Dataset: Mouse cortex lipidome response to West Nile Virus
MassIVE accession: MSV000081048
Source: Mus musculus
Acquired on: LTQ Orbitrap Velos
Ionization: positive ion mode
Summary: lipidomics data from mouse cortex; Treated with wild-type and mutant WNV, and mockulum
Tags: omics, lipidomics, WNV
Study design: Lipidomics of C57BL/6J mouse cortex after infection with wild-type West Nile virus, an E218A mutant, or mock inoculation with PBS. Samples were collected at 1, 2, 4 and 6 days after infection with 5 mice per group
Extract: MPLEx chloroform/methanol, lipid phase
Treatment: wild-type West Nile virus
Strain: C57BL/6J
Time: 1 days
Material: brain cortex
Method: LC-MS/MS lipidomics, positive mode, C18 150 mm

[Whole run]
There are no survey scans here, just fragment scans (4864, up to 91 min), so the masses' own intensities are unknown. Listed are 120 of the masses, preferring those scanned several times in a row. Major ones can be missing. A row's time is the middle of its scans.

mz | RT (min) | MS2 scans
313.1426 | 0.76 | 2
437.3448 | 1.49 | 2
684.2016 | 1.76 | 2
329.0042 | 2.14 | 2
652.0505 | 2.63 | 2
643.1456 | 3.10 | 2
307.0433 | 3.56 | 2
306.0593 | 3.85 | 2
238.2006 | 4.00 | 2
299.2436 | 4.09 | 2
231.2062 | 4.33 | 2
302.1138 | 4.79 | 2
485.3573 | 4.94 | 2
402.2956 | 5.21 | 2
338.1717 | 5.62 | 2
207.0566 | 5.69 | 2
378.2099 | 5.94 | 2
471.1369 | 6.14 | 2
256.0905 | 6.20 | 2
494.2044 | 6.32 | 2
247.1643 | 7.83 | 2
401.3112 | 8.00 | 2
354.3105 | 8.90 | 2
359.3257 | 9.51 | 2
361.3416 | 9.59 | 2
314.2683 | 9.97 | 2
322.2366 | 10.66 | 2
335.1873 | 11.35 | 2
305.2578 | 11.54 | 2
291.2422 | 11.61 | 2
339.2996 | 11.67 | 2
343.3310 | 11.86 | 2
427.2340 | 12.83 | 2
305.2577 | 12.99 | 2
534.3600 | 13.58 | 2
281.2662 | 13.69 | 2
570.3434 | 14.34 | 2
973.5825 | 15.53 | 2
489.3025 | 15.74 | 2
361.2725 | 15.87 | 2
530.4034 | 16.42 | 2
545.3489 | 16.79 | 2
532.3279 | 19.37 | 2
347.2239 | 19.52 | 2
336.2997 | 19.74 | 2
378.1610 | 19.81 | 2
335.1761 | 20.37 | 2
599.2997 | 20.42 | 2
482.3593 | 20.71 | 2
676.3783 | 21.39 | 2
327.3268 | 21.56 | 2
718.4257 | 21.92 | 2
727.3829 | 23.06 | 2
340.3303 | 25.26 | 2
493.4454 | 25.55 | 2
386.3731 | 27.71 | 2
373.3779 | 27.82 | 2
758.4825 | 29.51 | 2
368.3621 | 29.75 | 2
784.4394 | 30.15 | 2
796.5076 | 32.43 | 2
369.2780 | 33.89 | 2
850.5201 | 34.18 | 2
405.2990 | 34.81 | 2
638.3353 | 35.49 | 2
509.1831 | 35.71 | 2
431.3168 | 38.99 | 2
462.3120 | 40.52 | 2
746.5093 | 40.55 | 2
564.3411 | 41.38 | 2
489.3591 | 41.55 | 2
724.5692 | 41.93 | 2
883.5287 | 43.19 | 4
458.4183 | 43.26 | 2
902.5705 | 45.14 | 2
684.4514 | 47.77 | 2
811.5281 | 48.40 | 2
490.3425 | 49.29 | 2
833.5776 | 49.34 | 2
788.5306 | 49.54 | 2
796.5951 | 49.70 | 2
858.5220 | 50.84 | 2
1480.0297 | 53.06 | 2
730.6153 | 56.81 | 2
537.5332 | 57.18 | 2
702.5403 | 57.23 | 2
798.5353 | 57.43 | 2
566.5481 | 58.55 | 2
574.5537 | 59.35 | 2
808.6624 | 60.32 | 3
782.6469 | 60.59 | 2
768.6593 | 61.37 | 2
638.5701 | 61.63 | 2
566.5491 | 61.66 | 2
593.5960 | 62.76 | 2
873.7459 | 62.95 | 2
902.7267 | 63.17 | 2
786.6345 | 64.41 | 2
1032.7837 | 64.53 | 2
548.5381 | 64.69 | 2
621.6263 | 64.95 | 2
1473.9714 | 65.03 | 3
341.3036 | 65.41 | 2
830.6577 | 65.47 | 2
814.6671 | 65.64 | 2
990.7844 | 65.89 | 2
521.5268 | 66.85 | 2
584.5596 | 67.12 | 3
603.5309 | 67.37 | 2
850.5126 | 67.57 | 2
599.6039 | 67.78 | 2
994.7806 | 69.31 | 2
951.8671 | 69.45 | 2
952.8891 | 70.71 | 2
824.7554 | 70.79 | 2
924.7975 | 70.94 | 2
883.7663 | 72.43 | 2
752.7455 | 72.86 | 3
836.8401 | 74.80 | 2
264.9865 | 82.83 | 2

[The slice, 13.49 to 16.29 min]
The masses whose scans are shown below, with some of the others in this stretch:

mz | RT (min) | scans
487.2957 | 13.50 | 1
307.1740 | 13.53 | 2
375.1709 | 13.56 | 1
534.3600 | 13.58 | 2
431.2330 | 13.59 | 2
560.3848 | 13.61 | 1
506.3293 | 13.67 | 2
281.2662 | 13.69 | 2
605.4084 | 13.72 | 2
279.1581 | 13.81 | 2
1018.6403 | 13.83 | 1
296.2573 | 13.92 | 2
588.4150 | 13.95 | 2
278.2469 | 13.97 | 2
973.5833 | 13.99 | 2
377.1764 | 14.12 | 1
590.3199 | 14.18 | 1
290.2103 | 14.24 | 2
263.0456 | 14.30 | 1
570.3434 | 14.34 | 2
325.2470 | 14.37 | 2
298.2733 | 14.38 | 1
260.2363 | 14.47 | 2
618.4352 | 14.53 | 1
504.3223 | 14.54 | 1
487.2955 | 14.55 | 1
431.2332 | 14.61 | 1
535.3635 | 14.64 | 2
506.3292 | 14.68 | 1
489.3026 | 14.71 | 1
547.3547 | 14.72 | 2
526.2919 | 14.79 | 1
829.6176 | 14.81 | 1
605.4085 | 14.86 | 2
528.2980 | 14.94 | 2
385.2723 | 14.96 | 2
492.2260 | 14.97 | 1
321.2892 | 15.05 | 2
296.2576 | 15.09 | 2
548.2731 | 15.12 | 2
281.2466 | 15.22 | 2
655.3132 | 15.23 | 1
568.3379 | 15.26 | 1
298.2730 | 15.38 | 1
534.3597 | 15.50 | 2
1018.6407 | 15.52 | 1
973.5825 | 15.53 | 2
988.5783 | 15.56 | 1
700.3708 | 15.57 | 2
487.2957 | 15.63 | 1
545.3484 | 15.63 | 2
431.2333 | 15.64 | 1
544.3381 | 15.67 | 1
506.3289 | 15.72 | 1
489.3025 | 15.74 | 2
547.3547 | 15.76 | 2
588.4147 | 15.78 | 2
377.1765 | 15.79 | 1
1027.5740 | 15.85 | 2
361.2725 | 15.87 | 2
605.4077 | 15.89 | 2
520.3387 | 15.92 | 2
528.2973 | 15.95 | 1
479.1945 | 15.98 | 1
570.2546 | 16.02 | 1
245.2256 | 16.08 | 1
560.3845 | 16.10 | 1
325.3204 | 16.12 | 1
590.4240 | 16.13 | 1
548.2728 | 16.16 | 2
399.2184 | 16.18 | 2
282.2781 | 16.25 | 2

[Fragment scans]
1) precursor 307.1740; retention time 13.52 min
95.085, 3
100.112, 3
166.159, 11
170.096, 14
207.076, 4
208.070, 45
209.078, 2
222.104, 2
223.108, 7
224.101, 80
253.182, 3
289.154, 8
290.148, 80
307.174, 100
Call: Precursor loses NH3 to 290.148. Ranked ion formulas (unconfirmed): C13H24N4NaO3+, score 0.24. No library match.

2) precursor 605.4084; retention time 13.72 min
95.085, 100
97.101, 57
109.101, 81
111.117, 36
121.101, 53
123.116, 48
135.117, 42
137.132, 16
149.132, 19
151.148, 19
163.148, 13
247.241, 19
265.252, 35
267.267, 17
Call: Low-mass fragments fit 163.148 C12H19+, 151.148 C11H19+, 149.132 C11H17+, 137.132 C10H17+, 135.117 C10H15+, 123.116 C9H15+, 121.101 C9H13+, 111.117 C8H15+, 109.101 C8H13+, 97.101 C7H13+, 95.085 C7H11+. Ranked ion formulas (unconfirmed): C41H53N2O2+, score 0.10. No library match.

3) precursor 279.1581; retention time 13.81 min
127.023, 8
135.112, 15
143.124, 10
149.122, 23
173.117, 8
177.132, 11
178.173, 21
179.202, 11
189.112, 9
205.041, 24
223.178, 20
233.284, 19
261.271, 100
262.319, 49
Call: Ion formula probably C16H23O4+. Much of the strong signal is not assigned to this ion.

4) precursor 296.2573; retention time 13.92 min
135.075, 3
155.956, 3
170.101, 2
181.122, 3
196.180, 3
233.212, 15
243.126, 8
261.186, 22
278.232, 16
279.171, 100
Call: Composition C18H34NO2+; not identified further. A better scan would help confirm this. Much of the strong signal is not assigned to this ion.

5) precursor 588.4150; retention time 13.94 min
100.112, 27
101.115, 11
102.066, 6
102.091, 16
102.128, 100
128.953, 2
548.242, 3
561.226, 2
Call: Low-mass fragments fit 102.128 C6H16N+, 102.091 C5H12NO+, 102.066 C3H8N3O+, 100.112 C6H14N+. No confident formula. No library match.

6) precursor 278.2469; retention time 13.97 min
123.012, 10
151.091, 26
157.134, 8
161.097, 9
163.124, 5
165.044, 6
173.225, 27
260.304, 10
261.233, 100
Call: Composition C18H32NO+; not identified further. A better scan would help confirm this. Much of the strong signal is not assigned to this ion.

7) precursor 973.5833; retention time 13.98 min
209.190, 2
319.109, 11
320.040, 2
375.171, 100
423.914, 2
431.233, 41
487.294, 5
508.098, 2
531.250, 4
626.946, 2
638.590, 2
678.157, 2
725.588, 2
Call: Ion formula probably C58H87O8P2+. Confidence 0.83.
Assigned peaks:
319.109 C17H20O4P+
375.171 C21H28O4P+

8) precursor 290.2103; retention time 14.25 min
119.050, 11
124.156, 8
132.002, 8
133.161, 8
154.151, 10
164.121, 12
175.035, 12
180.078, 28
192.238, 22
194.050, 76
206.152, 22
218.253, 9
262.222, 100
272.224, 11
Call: Ion formula probably C18H28NO2+. Much of the strong signal is not assigned to this ion.

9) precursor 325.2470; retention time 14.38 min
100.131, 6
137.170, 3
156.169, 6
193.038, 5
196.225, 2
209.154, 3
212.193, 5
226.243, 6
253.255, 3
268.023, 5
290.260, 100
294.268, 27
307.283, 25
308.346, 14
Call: Ion formula probably C18H33N2O3+. A better scan would help confirm this. Much of the strong signal is not assigned to this ion.

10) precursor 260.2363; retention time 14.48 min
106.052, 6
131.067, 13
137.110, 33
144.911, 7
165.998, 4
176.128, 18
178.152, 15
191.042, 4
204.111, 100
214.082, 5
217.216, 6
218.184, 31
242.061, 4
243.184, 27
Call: Composition C18H30N+; not identified further. A better scan would help confirm this. Much of the strong signal is not assigned to this ion.

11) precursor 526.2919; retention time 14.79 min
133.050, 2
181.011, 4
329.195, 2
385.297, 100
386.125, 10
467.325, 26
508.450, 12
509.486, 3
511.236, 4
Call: A weak lead: LPE 22:6, C27H44NO7P, [M+H]+. A better scan would help confirm this. Confidence 0.64.
Assigned peaks:
385.297 C25H39NO2+•

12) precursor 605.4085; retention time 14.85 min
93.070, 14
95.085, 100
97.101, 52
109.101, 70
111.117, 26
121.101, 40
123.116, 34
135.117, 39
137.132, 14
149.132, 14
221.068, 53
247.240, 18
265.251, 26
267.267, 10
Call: Low-mass fragments fit 149.132 C11H17+, 137.132 C10H17+, 135.117 C10H15+, 123.116 C9H15+, 121.101 C9H13+, 111.117 C8H15+, 109.101 C8H13+, 97.101 C7H13+, 95.085 C7H11+, 93.070 C7H9+. No confident formula. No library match.

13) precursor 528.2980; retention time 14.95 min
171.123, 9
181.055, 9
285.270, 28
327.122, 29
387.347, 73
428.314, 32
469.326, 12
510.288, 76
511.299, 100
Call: Precursor loses H2O to 510.288. Ranked ion formulas (unconfirmed): C27H48NO5P2+, score 0.24. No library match.

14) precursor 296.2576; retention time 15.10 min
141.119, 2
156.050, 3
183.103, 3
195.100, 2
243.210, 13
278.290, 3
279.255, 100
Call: Composition C18H34NO2+; not identified further. Confidence 0.90.
Assigned peaks:
243.210 C18H27+

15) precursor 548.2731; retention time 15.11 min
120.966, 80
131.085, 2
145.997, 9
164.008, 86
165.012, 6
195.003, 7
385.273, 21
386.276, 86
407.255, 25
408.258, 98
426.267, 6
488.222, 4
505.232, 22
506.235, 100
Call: Composition C27H44NNaO7P+; not identified further.

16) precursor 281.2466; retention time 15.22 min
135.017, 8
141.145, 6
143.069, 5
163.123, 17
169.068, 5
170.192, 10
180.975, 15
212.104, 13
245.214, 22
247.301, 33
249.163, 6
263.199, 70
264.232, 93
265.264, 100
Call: Composition C18H33O2+; not identified further. A better scan would help confirm this. Much of the strong signal is not assigned to this ion.

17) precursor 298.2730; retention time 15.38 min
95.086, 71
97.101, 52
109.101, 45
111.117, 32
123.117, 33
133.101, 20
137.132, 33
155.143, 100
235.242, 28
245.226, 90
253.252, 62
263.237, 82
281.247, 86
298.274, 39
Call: Composition C18H36NO2+; not identified further. Confidence 1.00.
Assigned peaks:
95.086 C7H11+
97.101 C7H13+
109.101 C8H13+
111.117 C8H15+
123.117 C9H15+
133.101 C10H13+
137.132 C10H17+
155.143 C10H19O+
235.242 C17H31+
245.226 C18H29+
253.252 C17H33O+
263.237 C18H31O+
281.247 C18H33O2+
298.274 C18H36NO2+ (precursor)

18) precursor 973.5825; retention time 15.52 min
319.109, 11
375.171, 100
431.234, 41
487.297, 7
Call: Ion formula probably C58H87O8P2+. Confidence 0.83.
Assigned peaks:
319.109 C17H20O4P+
375.171 C21H28O4P+
431.234 C25H36O4P+
487.297 C29H44O4P+

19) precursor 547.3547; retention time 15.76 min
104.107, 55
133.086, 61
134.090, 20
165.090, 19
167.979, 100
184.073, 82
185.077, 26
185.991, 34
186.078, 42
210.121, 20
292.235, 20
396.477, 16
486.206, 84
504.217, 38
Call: Low-mass fragments fit 133.086 C6H13O3+, 104.107 C5H14NO+. No confident formula. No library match.

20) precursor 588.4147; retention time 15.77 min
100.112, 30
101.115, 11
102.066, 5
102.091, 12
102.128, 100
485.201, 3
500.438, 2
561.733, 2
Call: Low-mass fragments fit 102.128 C6H16N+, 102.091 C5H12NO+, 102.066 C3H8N3O+, 100.112 C6H14N+. No confident formula. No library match.

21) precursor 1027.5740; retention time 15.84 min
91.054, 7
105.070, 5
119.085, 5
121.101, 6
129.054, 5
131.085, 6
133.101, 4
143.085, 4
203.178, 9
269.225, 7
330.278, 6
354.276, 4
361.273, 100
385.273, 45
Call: Low-mass fragments fit 131.085 C10H11+, 121.101 C9H13+, 119.085 C9H11+, 105.070 C8H9+, 91.054 C7H7+. No confident formula. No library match.

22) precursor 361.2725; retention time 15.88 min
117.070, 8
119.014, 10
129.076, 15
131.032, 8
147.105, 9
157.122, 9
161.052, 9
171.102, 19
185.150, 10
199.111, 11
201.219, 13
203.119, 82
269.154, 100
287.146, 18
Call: Ion formula probably C23H37O3+. Much of the strong signal is not assigned to this ion.

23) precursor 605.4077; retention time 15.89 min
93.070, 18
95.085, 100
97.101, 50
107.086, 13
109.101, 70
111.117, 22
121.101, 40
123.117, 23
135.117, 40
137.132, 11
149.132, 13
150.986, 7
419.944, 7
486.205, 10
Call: Low-mass fragments fit 149.132 C11H17+, 137.132 C10H17+, 135.117 C10H15+, 123.117 C9H15+, 121.101 C9H13+, 111.117 C8H15+, 109.101 C8H13+, 107.086 C8H11+, 97.101 C7H13+, 95.085 C7H11+, 93.070 C7H9+. No confident formula. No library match.

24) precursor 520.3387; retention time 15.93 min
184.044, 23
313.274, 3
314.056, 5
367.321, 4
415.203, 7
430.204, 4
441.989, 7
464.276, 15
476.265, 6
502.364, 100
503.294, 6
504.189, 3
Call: Composition C26H51NO7P+; not identified further. A better scan would help confirm this. Much of the strong signal is not assigned to this ion.

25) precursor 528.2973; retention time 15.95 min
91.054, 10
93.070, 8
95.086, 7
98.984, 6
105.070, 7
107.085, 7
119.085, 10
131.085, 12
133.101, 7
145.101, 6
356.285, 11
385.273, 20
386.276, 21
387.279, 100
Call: Precursor loses C2H8NO4P to 387.279. Low-mass fragments fit 145.101 C11H13+, 133.101 C10H13+, 131.085 C10H11+, 119.085 C9H11+, 107.085 C8H11+, 105.070 C8H9+, 95.086 C7H11+, 93.070 C7H9+, 91.054 C7H7+. No confident formula. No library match.

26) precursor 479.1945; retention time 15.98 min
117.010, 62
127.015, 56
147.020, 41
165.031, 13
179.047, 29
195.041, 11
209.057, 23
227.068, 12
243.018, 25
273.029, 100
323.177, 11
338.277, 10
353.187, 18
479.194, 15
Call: C21H37O8P2+; most likely C21H36O8P2 as [M+H]+. No structure assigned. Confidence 0.81.
Possible structures for C21H36O8P2 [M+H]+ (probability):
COP(=O)(OC)OCC1(CO)COP(Oc2ccc(C(C)(C)C)cc2C(C)(C)C)OC1 (in silico): 0.13
other: 0.87
Assigned peaks:
127.015 C2H8O4P+
147.020 C5H8O3P+
165.031 C5H10O4P+
179.047 C6H12O4P+
195.041 C6H12O5P+
209.057 C7H14O5P+
243.018 C6H13O6P2+
273.029 C7H15O7P2+
323.177 C18H28O3P+
353.187 C19H30O4P+
479.194 C21H37O8P2+ (precursor)

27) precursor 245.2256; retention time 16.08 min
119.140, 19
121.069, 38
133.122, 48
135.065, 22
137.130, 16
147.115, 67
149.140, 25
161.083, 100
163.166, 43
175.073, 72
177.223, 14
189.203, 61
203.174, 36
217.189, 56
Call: Composition C18H29+; not identified further. A better scan would help confirm this. Much of the strong signal is not assigned to this ion.

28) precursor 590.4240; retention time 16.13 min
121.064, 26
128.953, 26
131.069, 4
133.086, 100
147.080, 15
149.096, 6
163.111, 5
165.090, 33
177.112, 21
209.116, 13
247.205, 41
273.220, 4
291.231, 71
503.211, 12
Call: [M+NH4]+ of C31H56O9; a weak lead is CCCCCCCCCc1ccc(OCCOCCOCCOCCOCCOCCOCCOCCO)cc1 or something close to it. Confidence 0.52.
Possible structures for C31H56O9 [M+NH4]+ (probability):
CCCCCCCCCc1ccc(OCCOCCOCCOCCOCCOCCOCCOCCO)cc1: 0.32
CCCCCCC(C)(C)c1ccc(OCCOCCOCCOCCOCCOCCOCCOCCO)cc1: 0.06
CCC(C)CCC(CC)c1ccc(OCCOCCOCCOCCOCCOCCOCCOCCO)cc1: 0.04
CCCCC(CCCC)c1ccc(OCCOCCOCCOCCOCCOCCOCCOCCO)cc1: 0.04
CCCCCC(C)(CC)c1ccc(OCCOCCOCCOCCOCCOCCOCCOCCO)cc1: 0.03
other: 0.51
Assigned peaks:
121.064 C8H9O+
131.069 C6H11O3+
147.080 C10H11O+
149.096 C10H13O+
163.111 C11H15O+
165.090 C10H13O2+
209.116 C12H17O3+
247.205 C17H27O+
291.231 C19H31O2+

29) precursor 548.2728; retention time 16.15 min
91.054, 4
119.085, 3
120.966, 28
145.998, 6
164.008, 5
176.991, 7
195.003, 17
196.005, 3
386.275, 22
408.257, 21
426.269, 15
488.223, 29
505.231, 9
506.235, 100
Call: Composition C27H44NNaO7P+; not identified further. Much of the strong signal is not assigned to this ion.

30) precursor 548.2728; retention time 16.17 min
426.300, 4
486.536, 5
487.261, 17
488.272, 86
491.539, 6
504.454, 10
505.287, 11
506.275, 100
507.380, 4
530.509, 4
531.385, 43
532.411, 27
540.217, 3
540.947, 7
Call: Composition C27H44NNaO7P+; not identified further. A better scan would help confirm this.

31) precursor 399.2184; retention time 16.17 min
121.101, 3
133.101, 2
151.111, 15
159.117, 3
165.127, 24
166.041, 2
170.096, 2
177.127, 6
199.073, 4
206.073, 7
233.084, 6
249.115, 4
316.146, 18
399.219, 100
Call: Low-mass fragments fit 170.096 C12H12N+, 165.127 C11H17O+, 159.117 C12H15+, 151.111 C10H15O+, 133.101 C10H13+, 121.101 C9H13+. Ranked ion formulas (unconfirmed): C24H32ClN2O+, score 0.28; C22H28FN4O2+, score 0.14. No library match.

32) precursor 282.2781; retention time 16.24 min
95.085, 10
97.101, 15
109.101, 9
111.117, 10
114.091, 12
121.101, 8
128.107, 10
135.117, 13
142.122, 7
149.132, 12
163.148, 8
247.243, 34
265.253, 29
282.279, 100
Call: A weak lead: FA 18:1 amide, C18H35NO, [M+H]+. Confidence 0.50.
Assigned peaks:
95.085 C7H11+
97.101 C7H13+
109.101 C8H13+
111.117 C8H15+
114.091 C6H12NO+
121.101 C9H13+
128.107 C7H14NO+
135.117 C10H15+
142.122 C8H16NO+
149.132 C11H17+
247.243 C18H31+
265.253 C18H33O+
282.279 C18H36NO+ (precursor)

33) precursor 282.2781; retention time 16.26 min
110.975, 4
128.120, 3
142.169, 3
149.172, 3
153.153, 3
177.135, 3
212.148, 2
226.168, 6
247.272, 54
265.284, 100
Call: Ion formula probably C18H36NO+. Much of the strong signal is not assigned to this ion.

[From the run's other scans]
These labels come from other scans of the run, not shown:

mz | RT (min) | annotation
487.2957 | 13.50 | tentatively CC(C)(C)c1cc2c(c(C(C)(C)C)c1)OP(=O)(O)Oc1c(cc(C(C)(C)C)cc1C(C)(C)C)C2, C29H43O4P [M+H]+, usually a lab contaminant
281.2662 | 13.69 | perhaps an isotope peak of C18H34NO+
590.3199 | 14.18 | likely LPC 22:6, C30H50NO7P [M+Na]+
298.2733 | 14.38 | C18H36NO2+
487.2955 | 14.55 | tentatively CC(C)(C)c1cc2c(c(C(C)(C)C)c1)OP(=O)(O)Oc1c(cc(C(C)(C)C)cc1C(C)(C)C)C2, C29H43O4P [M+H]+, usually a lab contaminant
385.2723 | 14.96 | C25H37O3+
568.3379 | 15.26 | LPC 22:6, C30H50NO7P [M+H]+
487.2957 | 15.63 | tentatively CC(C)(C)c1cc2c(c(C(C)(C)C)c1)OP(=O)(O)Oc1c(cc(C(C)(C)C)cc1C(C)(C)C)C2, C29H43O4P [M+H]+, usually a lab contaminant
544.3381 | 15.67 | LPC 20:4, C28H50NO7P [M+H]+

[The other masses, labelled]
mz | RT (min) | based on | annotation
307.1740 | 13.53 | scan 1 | not assigned
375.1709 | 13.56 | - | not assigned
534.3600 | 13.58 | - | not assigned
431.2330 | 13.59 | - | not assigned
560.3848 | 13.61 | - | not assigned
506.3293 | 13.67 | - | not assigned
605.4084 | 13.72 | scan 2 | not assigned
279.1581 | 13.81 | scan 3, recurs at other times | tentatively C16H23O4+ (the spectrum may be mixed) (perhaps background, or a peak's tail)
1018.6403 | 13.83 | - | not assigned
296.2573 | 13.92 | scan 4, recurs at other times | probably C18H34NO2+ (the spectrum may be mixed) (perhaps background, or a peak's tail)
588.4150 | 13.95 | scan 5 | not assigned
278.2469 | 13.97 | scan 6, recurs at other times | probably C18H32NO+ (the spectrum may be mixed) (perhaps background, or a peak's tail)
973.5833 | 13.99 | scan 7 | tentatively C58H87O8P2+
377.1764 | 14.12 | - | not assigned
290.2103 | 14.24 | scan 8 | tentatively C18H28NO2+ (the spectrum may be mixed)
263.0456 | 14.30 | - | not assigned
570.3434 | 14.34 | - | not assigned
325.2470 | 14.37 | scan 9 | tentatively C18H33N2O3+ (the spectrum may be mixed)
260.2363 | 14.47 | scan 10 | probably C18H30N+ (the spectrum may be mixed)
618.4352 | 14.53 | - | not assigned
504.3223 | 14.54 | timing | probably [M+NH4]+ of the molecule that gives 487.2955 (C29H43O4P), usually a lab contaminant
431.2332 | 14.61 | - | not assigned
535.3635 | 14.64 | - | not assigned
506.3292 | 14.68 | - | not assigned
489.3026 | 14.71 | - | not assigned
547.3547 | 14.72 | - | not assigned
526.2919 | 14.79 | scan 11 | tentatively LPE 22:6, C27H44NO7P [M+H]+
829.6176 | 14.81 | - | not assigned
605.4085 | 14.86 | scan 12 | not assigned
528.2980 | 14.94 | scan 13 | not assigned
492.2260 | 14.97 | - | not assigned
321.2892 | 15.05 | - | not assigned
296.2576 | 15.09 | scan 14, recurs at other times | C18H34NO2+ (perhaps background, or a peak's tail)
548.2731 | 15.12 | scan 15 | probably C27H44NNaO7P+
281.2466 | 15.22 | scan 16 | probably C18H33O2+ (the spectrum may be mixed)
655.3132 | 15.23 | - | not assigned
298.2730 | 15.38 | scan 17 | C18H36NO2+
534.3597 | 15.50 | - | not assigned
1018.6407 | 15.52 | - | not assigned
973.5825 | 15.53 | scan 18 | tentatively C58H87O8P2+
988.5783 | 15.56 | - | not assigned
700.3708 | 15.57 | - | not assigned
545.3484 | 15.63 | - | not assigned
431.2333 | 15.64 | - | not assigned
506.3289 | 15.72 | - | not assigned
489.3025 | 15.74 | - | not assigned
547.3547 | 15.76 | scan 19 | not assigned
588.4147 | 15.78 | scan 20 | not assigned
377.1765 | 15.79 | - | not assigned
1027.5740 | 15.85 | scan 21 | not assigned
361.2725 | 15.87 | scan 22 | tentatively C23H37O3+ (the spectrum may be mixed)
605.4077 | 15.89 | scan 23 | not assigned
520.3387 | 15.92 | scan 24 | probably C26H51NO7P+ (the spectrum may be mixed)
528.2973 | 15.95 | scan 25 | not assigned
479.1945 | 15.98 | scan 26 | probably C21H36O8P2 [M+H]+
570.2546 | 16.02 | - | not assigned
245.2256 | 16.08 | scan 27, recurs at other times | probably C18H29+ (the spectrum may be mixed) (perhaps background, or a peak's tail)
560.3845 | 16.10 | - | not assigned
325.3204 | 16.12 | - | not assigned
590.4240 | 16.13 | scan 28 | tentatively CCCCCCCCCc1ccc(OCCOCCOCCOCCOCCOCCOCCOCCO)cc1 or an isomer, C31H56O9 [M+NH4]+, usually a lab contaminant
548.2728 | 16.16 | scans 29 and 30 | probably C27H44NNaO7P+ (the spectrum may be mixed)
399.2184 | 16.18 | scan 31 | not assigned
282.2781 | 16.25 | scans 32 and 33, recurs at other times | tentatively FA 18:1 amide, C18H35NO [M+H]+, usually a lab contaminant (perhaps background, or a peak's tail)

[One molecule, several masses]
- At 14.55 min, 2 masses probably come from one molecule, tentatively CC(C)(C)c1cc2c(c(C(C)(C)C)c1)OP(=O)(O)Oc1c(cc(C(C)(C)C)cc1C(C)(C)C)C2 (C29H43O4P), usually a lab contaminant: 487.2955 [M+H]+ and 504.3223 [M+NH4]+.